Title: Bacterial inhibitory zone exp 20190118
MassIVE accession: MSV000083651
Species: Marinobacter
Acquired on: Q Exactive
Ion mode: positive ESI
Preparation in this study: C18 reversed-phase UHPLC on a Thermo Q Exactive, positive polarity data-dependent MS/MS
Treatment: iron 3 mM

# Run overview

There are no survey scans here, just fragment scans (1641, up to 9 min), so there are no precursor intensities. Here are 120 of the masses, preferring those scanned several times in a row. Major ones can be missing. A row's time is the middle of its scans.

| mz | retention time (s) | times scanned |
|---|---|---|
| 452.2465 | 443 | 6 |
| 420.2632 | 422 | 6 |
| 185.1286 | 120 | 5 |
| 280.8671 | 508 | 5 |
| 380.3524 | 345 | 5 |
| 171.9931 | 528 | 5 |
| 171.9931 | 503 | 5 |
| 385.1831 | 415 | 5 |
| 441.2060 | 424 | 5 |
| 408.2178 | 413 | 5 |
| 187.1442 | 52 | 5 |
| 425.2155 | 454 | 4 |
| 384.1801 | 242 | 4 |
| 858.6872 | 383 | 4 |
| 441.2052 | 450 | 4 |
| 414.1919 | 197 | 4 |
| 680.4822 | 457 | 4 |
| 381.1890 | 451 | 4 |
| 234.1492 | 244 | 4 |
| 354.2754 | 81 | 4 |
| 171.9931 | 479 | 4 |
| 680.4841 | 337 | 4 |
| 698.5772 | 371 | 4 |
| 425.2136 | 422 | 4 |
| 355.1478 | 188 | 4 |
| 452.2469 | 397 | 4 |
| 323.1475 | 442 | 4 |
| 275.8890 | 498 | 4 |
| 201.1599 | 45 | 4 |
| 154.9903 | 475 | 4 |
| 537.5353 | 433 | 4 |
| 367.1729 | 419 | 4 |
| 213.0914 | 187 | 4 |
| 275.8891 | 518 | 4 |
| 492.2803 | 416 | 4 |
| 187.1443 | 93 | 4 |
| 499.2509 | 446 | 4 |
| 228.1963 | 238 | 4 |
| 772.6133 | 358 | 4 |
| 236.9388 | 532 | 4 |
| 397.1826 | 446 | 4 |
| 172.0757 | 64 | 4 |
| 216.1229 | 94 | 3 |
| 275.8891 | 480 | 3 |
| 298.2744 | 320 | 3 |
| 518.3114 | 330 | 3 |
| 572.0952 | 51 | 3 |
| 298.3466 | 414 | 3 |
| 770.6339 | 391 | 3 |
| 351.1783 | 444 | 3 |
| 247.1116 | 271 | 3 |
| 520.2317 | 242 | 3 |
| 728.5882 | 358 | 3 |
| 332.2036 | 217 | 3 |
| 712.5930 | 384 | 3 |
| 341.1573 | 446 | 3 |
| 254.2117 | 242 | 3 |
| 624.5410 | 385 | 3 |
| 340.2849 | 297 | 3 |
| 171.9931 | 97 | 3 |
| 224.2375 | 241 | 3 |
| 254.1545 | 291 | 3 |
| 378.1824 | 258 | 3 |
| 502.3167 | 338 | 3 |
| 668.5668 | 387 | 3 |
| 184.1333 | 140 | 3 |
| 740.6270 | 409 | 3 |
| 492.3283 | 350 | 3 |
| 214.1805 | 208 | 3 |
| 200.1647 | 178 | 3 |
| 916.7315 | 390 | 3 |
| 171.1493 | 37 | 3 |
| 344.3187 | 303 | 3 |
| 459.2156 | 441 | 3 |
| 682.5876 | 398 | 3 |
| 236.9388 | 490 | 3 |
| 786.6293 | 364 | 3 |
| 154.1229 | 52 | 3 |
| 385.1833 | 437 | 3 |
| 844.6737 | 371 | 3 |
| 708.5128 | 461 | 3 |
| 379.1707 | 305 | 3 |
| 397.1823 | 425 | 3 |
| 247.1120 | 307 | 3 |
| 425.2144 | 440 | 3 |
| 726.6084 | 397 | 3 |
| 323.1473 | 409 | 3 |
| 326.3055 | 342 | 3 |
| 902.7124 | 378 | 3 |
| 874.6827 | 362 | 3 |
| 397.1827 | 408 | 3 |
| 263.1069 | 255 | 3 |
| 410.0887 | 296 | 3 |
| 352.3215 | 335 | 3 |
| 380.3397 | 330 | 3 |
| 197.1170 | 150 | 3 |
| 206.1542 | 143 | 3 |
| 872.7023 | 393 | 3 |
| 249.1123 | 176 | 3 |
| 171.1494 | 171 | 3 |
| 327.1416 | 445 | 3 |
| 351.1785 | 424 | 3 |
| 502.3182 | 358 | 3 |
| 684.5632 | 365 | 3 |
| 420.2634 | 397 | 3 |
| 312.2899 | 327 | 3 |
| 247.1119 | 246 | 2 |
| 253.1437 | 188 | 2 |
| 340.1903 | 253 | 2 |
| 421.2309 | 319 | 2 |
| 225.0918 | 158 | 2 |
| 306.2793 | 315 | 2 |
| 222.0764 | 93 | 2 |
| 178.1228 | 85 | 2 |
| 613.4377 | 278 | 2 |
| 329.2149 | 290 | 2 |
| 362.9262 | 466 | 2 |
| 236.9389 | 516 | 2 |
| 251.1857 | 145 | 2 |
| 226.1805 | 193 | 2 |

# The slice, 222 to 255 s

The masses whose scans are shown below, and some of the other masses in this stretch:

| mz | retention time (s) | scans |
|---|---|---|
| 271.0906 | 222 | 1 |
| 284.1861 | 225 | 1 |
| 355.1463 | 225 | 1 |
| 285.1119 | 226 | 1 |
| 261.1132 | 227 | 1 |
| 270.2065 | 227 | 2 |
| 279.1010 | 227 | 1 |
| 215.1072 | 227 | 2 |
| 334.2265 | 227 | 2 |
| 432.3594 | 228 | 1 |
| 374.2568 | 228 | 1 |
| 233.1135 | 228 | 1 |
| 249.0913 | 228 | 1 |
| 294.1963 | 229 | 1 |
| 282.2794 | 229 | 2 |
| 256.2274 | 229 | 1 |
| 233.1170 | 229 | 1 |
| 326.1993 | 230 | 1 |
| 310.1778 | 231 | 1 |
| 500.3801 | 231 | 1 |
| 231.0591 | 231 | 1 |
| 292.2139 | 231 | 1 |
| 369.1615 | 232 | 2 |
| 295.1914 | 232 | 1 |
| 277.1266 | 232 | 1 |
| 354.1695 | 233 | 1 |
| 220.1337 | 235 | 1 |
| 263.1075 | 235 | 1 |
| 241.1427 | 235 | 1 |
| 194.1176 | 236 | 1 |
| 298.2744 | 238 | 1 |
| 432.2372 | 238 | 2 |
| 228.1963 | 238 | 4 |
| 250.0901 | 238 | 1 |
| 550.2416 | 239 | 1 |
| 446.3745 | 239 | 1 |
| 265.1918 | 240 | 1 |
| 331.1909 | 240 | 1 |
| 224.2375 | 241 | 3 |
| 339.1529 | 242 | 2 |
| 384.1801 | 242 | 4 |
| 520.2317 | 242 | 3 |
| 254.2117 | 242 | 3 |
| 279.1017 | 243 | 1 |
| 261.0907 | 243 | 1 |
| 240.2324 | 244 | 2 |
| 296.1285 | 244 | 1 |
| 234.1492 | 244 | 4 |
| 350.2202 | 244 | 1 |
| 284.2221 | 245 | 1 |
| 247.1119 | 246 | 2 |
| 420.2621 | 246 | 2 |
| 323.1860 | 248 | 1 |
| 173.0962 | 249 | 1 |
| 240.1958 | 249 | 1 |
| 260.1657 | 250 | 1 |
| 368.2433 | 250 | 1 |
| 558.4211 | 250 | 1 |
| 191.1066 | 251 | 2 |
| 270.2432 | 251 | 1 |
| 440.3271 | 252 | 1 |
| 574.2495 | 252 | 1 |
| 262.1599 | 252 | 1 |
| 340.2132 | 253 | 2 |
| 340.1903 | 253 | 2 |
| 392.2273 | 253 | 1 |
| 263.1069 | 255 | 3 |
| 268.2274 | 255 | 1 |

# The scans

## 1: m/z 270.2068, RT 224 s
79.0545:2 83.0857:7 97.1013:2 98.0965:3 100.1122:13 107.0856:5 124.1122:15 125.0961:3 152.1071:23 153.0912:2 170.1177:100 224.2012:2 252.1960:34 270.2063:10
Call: Likely formula C15H27NO3 ([M+H]+, ion C15H28NO3+).
Assigned peaks: 83.0857 C6H11+; 100.1122 C6H14N+; 107.0856 C8H11+; 124.1122 C8H14N+; 152.1071 C9H14NO+; 170.1177 C9H16NO2+; 252.1960 C15H26NO2+; 270.2063 C15H28NO3+ (precursor)

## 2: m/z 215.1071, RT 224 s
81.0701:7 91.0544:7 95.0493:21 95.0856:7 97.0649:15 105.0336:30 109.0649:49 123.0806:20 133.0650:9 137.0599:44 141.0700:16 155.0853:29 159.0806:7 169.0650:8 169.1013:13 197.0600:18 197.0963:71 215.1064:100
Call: Composition C14H15O2+; not identified further.
Assigned peaks: 81.0701 C6H9+; 91.0544 C7H7+; 95.0493 C6H7O+; 95.0856 C7H11+; 97.0649 C6H9O+; 105.0336 C7H5O+; 109.0649 C7H9O+; 133.0650 C9H9O+; 137.0599 C8H9O2+; 141.0700 C11H9+; 155.0853 C12H11+; 159.0806 C11H11O+; 169.0650 C12H9O+; 169.1013 C13H13+; 197.0963 C14H13O+; 215.1064 C14H15O2+ (precursor)

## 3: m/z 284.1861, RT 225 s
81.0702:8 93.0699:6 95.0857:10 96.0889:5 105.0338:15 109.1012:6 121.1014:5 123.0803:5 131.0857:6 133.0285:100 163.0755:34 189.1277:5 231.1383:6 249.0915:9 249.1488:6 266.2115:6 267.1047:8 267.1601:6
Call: Ion formula probably C15H26NO4+. This ion alone may not settle the call.
Assigned peaks: 81.0702 C6H9+; 93.0699 C7H9+; 95.0857 C7H11+; 105.0338 C7H5O+; 109.1012 C8H13+; 121.1014 C9H13+; 131.0857 C10H11+; 133.0285 C8H5O2+; 189.1277 C13H17O+; 231.1383 C15H19O2+; 249.1488 C15H21O3+; 267.1601 C15H23O4+

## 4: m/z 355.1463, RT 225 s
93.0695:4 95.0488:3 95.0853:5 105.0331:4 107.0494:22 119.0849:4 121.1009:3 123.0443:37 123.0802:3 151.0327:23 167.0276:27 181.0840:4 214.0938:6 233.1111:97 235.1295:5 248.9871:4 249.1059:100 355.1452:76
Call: Low-mass fragments fit 123.0443 C7H7O2+, 107.0494 C7H7O+.

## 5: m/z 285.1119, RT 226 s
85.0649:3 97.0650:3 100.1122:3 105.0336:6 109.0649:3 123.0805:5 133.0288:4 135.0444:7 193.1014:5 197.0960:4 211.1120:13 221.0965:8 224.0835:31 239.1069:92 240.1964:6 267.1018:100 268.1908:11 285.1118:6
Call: Likely formula C17H16O4 ([M+H]+, ion C17H17O4+).
Assigned peaks: 105.0336 C7H5O+; 133.0288 C8H5O2+; 135.0444 C8H7O2+; 193.1014 C15H13+; 197.0960 C14H13O+; 211.1120 C15H15O+; 221.0965 C16H13O+; 224.0835 C15H12O2+•; 239.1069 C16H15O2+; 267.1018 C17H15O3+; 285.1118 C17H17O4+ (precursor)

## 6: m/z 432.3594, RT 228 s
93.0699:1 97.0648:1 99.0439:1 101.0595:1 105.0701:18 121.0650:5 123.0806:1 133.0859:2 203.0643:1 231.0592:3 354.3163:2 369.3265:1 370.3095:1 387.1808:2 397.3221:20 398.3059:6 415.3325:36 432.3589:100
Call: Ion formula probably C26H46N3O2+.
Assigned peaks: 97.0648 C6H9O+; 99.0439 C5H7O2+; 105.0701 C8H9+; 121.0650 C8H9O+; 354.3163 C25H40N+; 397.3221 C26H41N2O+; 415.3325 C26H43N2O2+; 432.3589 C26H46N3O2+ (precursor)

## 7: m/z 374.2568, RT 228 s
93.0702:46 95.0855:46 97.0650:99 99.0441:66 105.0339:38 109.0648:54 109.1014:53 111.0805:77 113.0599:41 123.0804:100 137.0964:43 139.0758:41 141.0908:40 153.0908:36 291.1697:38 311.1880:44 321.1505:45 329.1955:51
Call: Low-mass fragments fit 139.0758 C8H11O2+, 137.0964 C9H13O+, 113.0599 C6H9O2+, 111.0805 C7H11O+, 109.1014 C8H13+, 109.0648 C7H9O+, 99.0441 C5H7O2+, 97.0650 C6H9O+, 95.0855 C7H11+, 93.0702 C7H9+.

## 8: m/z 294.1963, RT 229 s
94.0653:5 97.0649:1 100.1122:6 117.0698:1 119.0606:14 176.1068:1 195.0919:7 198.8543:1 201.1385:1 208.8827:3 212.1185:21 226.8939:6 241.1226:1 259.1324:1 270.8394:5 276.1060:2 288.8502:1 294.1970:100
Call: Likely formula C19H23N3 ([M+H]+, ion C19H24N3+).
Assigned peaks: 94.0653 C6H8N+; 100.1122 C6H14N+; 117.0698 C9H9+; 119.0606 C7H7N2+; 195.0919 C13H11N2+; 201.1385 C13H17N2+; 212.1185 C13H14N3+; 294.1970 C19H24N3+ (precursor)

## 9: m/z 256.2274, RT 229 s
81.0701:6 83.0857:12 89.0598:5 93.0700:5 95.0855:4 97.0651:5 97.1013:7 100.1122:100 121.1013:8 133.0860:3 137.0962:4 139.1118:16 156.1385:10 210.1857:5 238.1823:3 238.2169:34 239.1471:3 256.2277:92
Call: Composition C15H30NO2+; not identified further.
Assigned peaks: 81.0701 C6H9+; 83.0857 C6H11+; 93.0700 C7H9+; 97.0651 C6H9O+; 97.1013 C7H13+; 100.1122 C6H14N+; 121.1013 C9H13+; 139.1118 C9H15O+; 156.1385 C9H18NO+; 210.1857 C13H24NO+; 238.2169 C15H28NO+; 256.2277 C15H30NO2+ (precursor)

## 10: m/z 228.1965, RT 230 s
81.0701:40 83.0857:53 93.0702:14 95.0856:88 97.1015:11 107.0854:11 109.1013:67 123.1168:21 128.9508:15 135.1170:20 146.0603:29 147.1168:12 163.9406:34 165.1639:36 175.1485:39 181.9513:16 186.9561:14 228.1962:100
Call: Composition C13H26NO2+; not identified further. Class: Fatty Acyls.
Assigned peaks: 81.0701 C6H9+; 83.0857 C6H11+; 93.0702 C7H9+; 95.0856 C7H11+; 97.1015 C7H13+; 107.0854 C8H11+; 109.1013 C8H13+; 123.1168 C9H15+; 135.1170 C10H15+; 147.1168 C11H15+; 165.1639 C12H21+; 175.1485 C13H19+; 228.1962 C13H26NO2+ (precursor)

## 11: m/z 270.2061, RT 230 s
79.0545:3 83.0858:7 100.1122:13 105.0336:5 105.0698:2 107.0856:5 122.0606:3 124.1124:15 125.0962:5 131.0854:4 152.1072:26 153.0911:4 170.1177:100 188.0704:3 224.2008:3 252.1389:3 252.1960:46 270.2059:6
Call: Likely formula C15H27NO3 ([M+H]+, ion C15H28NO3+).
Assigned peaks: 83.0858 C6H11+; 100.1122 C6H14N+; 105.0336 C7H5O+; 107.0856 C8H11+; 124.1124 C8H14N+; 125.0962 C8H13O+; 152.1072 C9H14NO+; 170.1177 C9H16NO2+; 252.1960 C15H26NO2+; 270.2059 C15H28NO3+ (precursor)

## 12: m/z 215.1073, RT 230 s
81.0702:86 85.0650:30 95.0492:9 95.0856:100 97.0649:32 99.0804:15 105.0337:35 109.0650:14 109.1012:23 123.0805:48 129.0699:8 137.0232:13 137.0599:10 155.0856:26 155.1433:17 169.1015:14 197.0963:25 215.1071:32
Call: Composition C14H15O2+; not identified further.
Assigned peaks: 81.0702 C6H9+; 85.0650 C5H9O+; 95.0492 C6H7O+; 95.0856 C7H11+; 97.0649 C6H9O+; 99.0804 C6H11O+; 105.0337 C7H5O+; 109.0650 C7H9O+; 129.0699 C10H9+; 137.0599 C8H9O2+; 155.0856 C12H11+; 169.1015 C13H13+; 197.0963 C14H13O+; 215.1071 C14H15O2+ (precursor)

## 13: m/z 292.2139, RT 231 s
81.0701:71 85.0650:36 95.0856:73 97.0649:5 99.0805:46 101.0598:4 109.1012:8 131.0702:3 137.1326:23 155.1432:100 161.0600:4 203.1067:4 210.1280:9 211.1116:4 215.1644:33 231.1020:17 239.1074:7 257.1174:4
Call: Likely formula C14H26O5 ([M+NH4]+, ion C14H30NO5+).
Assigned peaks: 81.0701 C6H9+; 85.0650 C5H9O+; 95.0856 C7H11+; 97.0649 C6H9O+; 99.0805 C6H11O+; 109.1012 C8H13+; 137.1326 C10H17+; 155.1432 C10H19O+; 215.1644 C12H23O3+

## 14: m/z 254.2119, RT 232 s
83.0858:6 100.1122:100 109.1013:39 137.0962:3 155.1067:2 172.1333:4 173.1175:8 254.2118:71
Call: Composition C15H28NO2+; not identified further.
Assigned peaks: 83.0858 C6H11+; 100.1122 C6H14N+; 109.1013 C8H13+; 254.2118 C15H28NO2+ (precursor)

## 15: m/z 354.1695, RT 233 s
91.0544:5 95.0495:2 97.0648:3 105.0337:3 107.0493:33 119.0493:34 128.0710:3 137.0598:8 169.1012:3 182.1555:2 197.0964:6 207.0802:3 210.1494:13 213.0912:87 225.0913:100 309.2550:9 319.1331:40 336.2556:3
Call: Likely formula C21H20O4 ([M+NH4]+, ion C21H24NO4+).
Assigned peaks: 91.0544 C7H7+; 107.0493 C7H7O+; 119.0493 C8H7O+; 137.0598 C8H9O2+; 197.0964 C14H13O+; 213.0912 C14H13O2+; 225.0913 C15H13O2+; 319.1331 C21H19O3+

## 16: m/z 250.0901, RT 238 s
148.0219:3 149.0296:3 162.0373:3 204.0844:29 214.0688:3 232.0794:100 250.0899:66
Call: Likely formula C13H15NO2S ([M+H]+, ion C13H16NO2S+). Class: Benzothiazoles.
Assigned peaks: 204.0844 C12H14NS+; 232.0794 C13H14NOS+; 250.0899 C13H16NO2S+ (precursor)
Candidates for C13H15NO2S [M+H]+, with the chance of each: 6-(1,3-benzothiazol-2-yl)hexanoic acid, O=C(O)CCCCCc1nc2ccccc2s1 (in silico), p=0.19; something else, p=0.81

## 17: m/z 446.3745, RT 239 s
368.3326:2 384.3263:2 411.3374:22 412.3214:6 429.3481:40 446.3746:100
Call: Composition C27H48N3O2+; not identified further.
Assigned peaks: 368.3326 C26H42N+; 384.3263 C26H42NO+; 411.3374 C27H43N2O+; 429.3481 C27H45N2O2+; 446.3746 C27H48N3O2+ (precursor)

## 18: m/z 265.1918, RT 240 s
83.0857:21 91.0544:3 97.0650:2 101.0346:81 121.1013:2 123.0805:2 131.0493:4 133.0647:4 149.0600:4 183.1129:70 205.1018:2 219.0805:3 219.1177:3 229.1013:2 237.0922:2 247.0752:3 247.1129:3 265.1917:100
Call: Composition C15H25N2O2+; not identified further.
Assigned peaks: 83.0857 C6H11+; 101.0346 C3H5N2O2+; 131.0493 C9H7O+; 133.0647 C9H9O+; 149.0600 C9H9O2+; 183.1129 C9H15N2O2+; 265.1917 C15H25N2O2+ (precursor)

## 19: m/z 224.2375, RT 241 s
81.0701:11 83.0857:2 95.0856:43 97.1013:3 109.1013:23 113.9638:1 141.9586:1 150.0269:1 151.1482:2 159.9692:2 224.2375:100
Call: Composition C15H30N+; not identified further.
Assigned peaks: 81.0701 C6H9+; 83.0857 C6H11+; 95.0856 C7H11+; 97.1013 C7H13+; 109.1013 C8H13+; 151.1482 C11H19+; 224.2375 C15H30N+ (precursor)

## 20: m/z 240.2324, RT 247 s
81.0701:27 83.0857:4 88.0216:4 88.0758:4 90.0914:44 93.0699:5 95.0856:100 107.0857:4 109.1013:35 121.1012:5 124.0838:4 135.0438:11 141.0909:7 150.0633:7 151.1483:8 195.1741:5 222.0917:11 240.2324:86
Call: Likely formula C15H29NO ([M+H]+, ion C15H30NO+).
Assigned peaks: 81.0701 C6H9+; 90.0914 C4H12NO+; 93.0699 C7H9+; 95.0856 C7H11+; 109.1013 C8H13+; 121.1012 C9H13+; 151.1483 C11H19+; 195.1741 C13H23O+; 240.2324 C15H30NO+ (precursor)

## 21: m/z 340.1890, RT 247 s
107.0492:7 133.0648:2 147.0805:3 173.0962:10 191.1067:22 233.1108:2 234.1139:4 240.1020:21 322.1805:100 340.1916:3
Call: Ion formula probably C21H26NO3+.
Assigned peaks: 107.0492 C7H7O+; 173.0962 C12H13O+; 191.1067 C12H15O2+; 240.1020 C15H14NO2+; 322.1805 C21H24NO2+; 340.1916 C21H26NO3+ (precursor)

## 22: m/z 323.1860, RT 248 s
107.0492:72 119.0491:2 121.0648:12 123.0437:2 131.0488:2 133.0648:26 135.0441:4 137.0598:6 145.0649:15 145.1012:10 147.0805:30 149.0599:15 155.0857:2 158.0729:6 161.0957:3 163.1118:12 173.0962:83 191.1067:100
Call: Likely formula C18H26O5 ([M+H]+, ion C18H27O5+).
Assigned peaks: 107.0492 C7H7O+; 121.0648 C8H9O+; 133.0648 C9H9O+; 137.0598 C8H9O2+; 145.0649 C10H9O+; 145.1012 C11H13+; 147.0805 C10H11O+; 149.0599 C9H9O2+; 163.1118 C11H15O+; 173.0962 C12H13O+; 191.1067 C12H15O2+

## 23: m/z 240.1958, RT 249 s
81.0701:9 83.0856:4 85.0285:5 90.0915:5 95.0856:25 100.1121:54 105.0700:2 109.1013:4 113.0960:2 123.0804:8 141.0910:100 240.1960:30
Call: Likely formula C14H25NO2 ([M+H]+, ion C14H26NO2+).
Assigned peaks: 81.0701 C6H9+; 85.0285 C4H5O2+; 90.0915 C4H12NO+; 95.0856 C7H11+; 100.1121 C6H14N+; 141.0910 C8H13O2+; 240.1960 C14H26NO2+ (precursor)

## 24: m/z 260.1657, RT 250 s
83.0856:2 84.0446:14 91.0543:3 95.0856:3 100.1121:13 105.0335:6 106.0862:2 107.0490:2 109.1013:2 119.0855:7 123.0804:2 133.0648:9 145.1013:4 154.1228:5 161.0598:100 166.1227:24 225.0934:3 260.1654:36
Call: Ion formula probably C16H22NO2+.
Assigned peaks: 84.0446 C4H6NO+; 100.1121 C6H14N+; 105.0335 C7H5O+; 119.0855 C9H11+; 133.0648 C9H9O+; 145.1013 C11H13+; 154.1228 C9H16NO+; 161.0598 C10H9O2+; 166.1227 C10H16NO+; 260.1654 C16H22NO2+ (precursor)

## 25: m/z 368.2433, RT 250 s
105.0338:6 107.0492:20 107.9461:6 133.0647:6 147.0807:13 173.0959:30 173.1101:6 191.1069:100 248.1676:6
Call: Ion formula probably C20H34NO5+.
Assigned peaks: 105.0338 C7H5O+; 107.0492 C7H7O+; 133.0647 C9H9O+; 147.0807 C10H11O+; 173.0959 C12H13O+; 191.1069 C12H15O2+

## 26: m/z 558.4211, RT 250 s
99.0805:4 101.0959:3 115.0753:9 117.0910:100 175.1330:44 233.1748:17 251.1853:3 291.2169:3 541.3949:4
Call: Tentatively PPG (9), CC(O)COC(C)COC(C)COC(C)COC(C)COC(C)COC(C)COC(C)COC(C)CO (C27H56O10, [M+NH4]+). Class: Organooxygen compounds.
Assigned peaks: 99.0805 C6H11O+; 115.0753 C6H11O2+; 117.0910 C6H13O2+; 175.1330 C9H19O3+; 233.1748 C12H25O4+; 541.3949 C27H57O10+
Candidates for C27H56O10 [M+NH4]+, with the chance of each: PPG (9), CC(O)COC(C)COC(C)COC(C)COC(C)COC(C)COC(C)COC(C)COC(C)CO, p=0.67; something else, p=0.33

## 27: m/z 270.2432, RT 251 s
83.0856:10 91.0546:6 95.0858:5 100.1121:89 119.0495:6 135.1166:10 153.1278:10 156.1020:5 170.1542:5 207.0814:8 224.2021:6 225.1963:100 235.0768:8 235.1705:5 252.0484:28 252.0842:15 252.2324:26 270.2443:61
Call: Composition C16H32NO2+; not identified further.

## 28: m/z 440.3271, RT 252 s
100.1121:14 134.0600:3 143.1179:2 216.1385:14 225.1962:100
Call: Ion formula probably C27H42N3O2+.
Assigned peaks: 100.1121 C6H14N+; 216.1385 C14H18NO+; 225.1962 C13H25N2O+

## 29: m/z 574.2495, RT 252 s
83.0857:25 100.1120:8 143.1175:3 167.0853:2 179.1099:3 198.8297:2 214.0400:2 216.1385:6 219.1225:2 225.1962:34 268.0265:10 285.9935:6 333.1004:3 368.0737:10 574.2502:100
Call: Low-mass fragments fit 100.1120 C6H14N+, 83.0857 C6H11+.

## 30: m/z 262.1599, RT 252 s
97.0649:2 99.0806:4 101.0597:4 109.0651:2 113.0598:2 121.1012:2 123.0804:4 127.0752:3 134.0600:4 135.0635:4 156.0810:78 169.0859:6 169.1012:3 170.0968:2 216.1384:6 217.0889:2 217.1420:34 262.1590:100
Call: Low-mass fragments fit 156.0810 C11H10N+, 101.0597 C5H9O2+.

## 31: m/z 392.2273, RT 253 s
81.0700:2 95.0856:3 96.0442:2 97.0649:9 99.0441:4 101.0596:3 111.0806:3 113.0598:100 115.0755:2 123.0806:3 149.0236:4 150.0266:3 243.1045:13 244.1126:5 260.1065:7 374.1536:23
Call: Low-mass fragments fit 113.0598 C6H9O2+, 97.0649 C6H9O+.

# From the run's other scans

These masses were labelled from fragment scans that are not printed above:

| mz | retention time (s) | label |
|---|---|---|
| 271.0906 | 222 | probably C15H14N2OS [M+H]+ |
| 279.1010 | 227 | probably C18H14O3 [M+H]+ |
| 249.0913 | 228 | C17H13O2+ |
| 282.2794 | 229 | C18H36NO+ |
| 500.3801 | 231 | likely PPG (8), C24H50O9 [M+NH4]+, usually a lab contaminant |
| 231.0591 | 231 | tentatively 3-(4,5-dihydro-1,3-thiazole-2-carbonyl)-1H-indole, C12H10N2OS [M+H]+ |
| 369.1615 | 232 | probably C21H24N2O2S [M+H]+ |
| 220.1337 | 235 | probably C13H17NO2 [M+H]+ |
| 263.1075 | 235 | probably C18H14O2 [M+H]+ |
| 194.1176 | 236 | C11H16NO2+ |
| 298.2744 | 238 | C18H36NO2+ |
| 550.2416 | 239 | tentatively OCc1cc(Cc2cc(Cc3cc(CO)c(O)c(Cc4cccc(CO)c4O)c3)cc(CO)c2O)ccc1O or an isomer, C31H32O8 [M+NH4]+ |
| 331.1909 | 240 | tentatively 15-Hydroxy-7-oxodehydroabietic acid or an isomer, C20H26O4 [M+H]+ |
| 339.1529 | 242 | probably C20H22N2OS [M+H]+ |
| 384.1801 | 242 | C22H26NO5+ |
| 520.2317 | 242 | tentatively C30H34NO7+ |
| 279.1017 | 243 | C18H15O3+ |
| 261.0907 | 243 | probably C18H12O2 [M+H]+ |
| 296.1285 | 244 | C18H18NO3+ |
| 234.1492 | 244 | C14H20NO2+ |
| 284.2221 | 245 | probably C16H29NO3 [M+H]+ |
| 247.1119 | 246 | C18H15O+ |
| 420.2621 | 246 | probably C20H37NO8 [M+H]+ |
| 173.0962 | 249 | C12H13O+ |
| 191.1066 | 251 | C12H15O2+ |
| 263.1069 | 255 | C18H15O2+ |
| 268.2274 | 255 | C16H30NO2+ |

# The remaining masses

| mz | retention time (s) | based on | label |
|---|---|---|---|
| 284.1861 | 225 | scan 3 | tentatively C15H26NO4+ |
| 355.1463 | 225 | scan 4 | no label |
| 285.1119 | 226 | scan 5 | probably C17H16O4 [M+H]+ |
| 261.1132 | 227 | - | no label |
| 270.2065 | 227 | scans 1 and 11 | probably C15H27NO3 [M+H]+ |
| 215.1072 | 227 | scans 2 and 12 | C14H15O2+ |
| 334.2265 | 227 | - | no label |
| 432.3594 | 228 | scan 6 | tentatively C26H46N3O2+ |
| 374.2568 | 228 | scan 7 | no label |
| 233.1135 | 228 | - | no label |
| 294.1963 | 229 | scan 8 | probably C19H23N3 [M+H]+ |
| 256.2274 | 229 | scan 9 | C15H30NO2+ |
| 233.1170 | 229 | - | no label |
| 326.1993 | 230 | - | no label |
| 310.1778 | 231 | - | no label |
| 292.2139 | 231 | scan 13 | probably C14H26O5 [M+NH4]+ |
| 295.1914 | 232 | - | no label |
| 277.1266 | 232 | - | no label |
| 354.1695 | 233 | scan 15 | probably C21H20O4 [M+NH4]+ |
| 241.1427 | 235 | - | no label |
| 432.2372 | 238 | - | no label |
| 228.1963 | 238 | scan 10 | C13H26NO2+ |
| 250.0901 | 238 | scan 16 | probably C13H15NO2S [M+H]+ |
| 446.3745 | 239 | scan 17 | C27H48N3O2+ |
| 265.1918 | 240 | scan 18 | C15H25N2O2+ |
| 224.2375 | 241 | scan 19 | C15H30N+ |
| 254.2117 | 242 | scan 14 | C15H28NO2+ |
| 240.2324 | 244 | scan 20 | probably C15H29NO [M+H]+ |
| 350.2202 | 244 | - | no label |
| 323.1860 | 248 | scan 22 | probably C18H26O5 [M+H]+ |
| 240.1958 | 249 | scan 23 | probably C14H25NO2 [M+H]+ |
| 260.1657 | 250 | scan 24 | tentatively C16H22NO2+ |
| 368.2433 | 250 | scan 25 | tentatively C20H34NO5+ |
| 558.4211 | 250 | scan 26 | tentatively PPG (9), C27H56O10 [M+NH4]+, usually a lab contaminant |
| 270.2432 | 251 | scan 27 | probably C16H32NO2+ |
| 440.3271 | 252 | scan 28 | tentatively C27H42N3O2+ |
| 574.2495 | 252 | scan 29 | no label |
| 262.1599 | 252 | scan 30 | no label |
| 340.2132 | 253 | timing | probably [M+NH4]+ of the molecule that gives 323.1860 (C18H26O5) |
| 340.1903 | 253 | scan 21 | tentatively C21H26NO3+ |
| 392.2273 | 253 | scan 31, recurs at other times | no label (perhaps background, or a peak's tail) |

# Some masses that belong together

- At 248 s, 2 masses probably come from one molecule, C18H26O5: 323.1860 [M+H]+ and 340.2132 [M+NH4]+.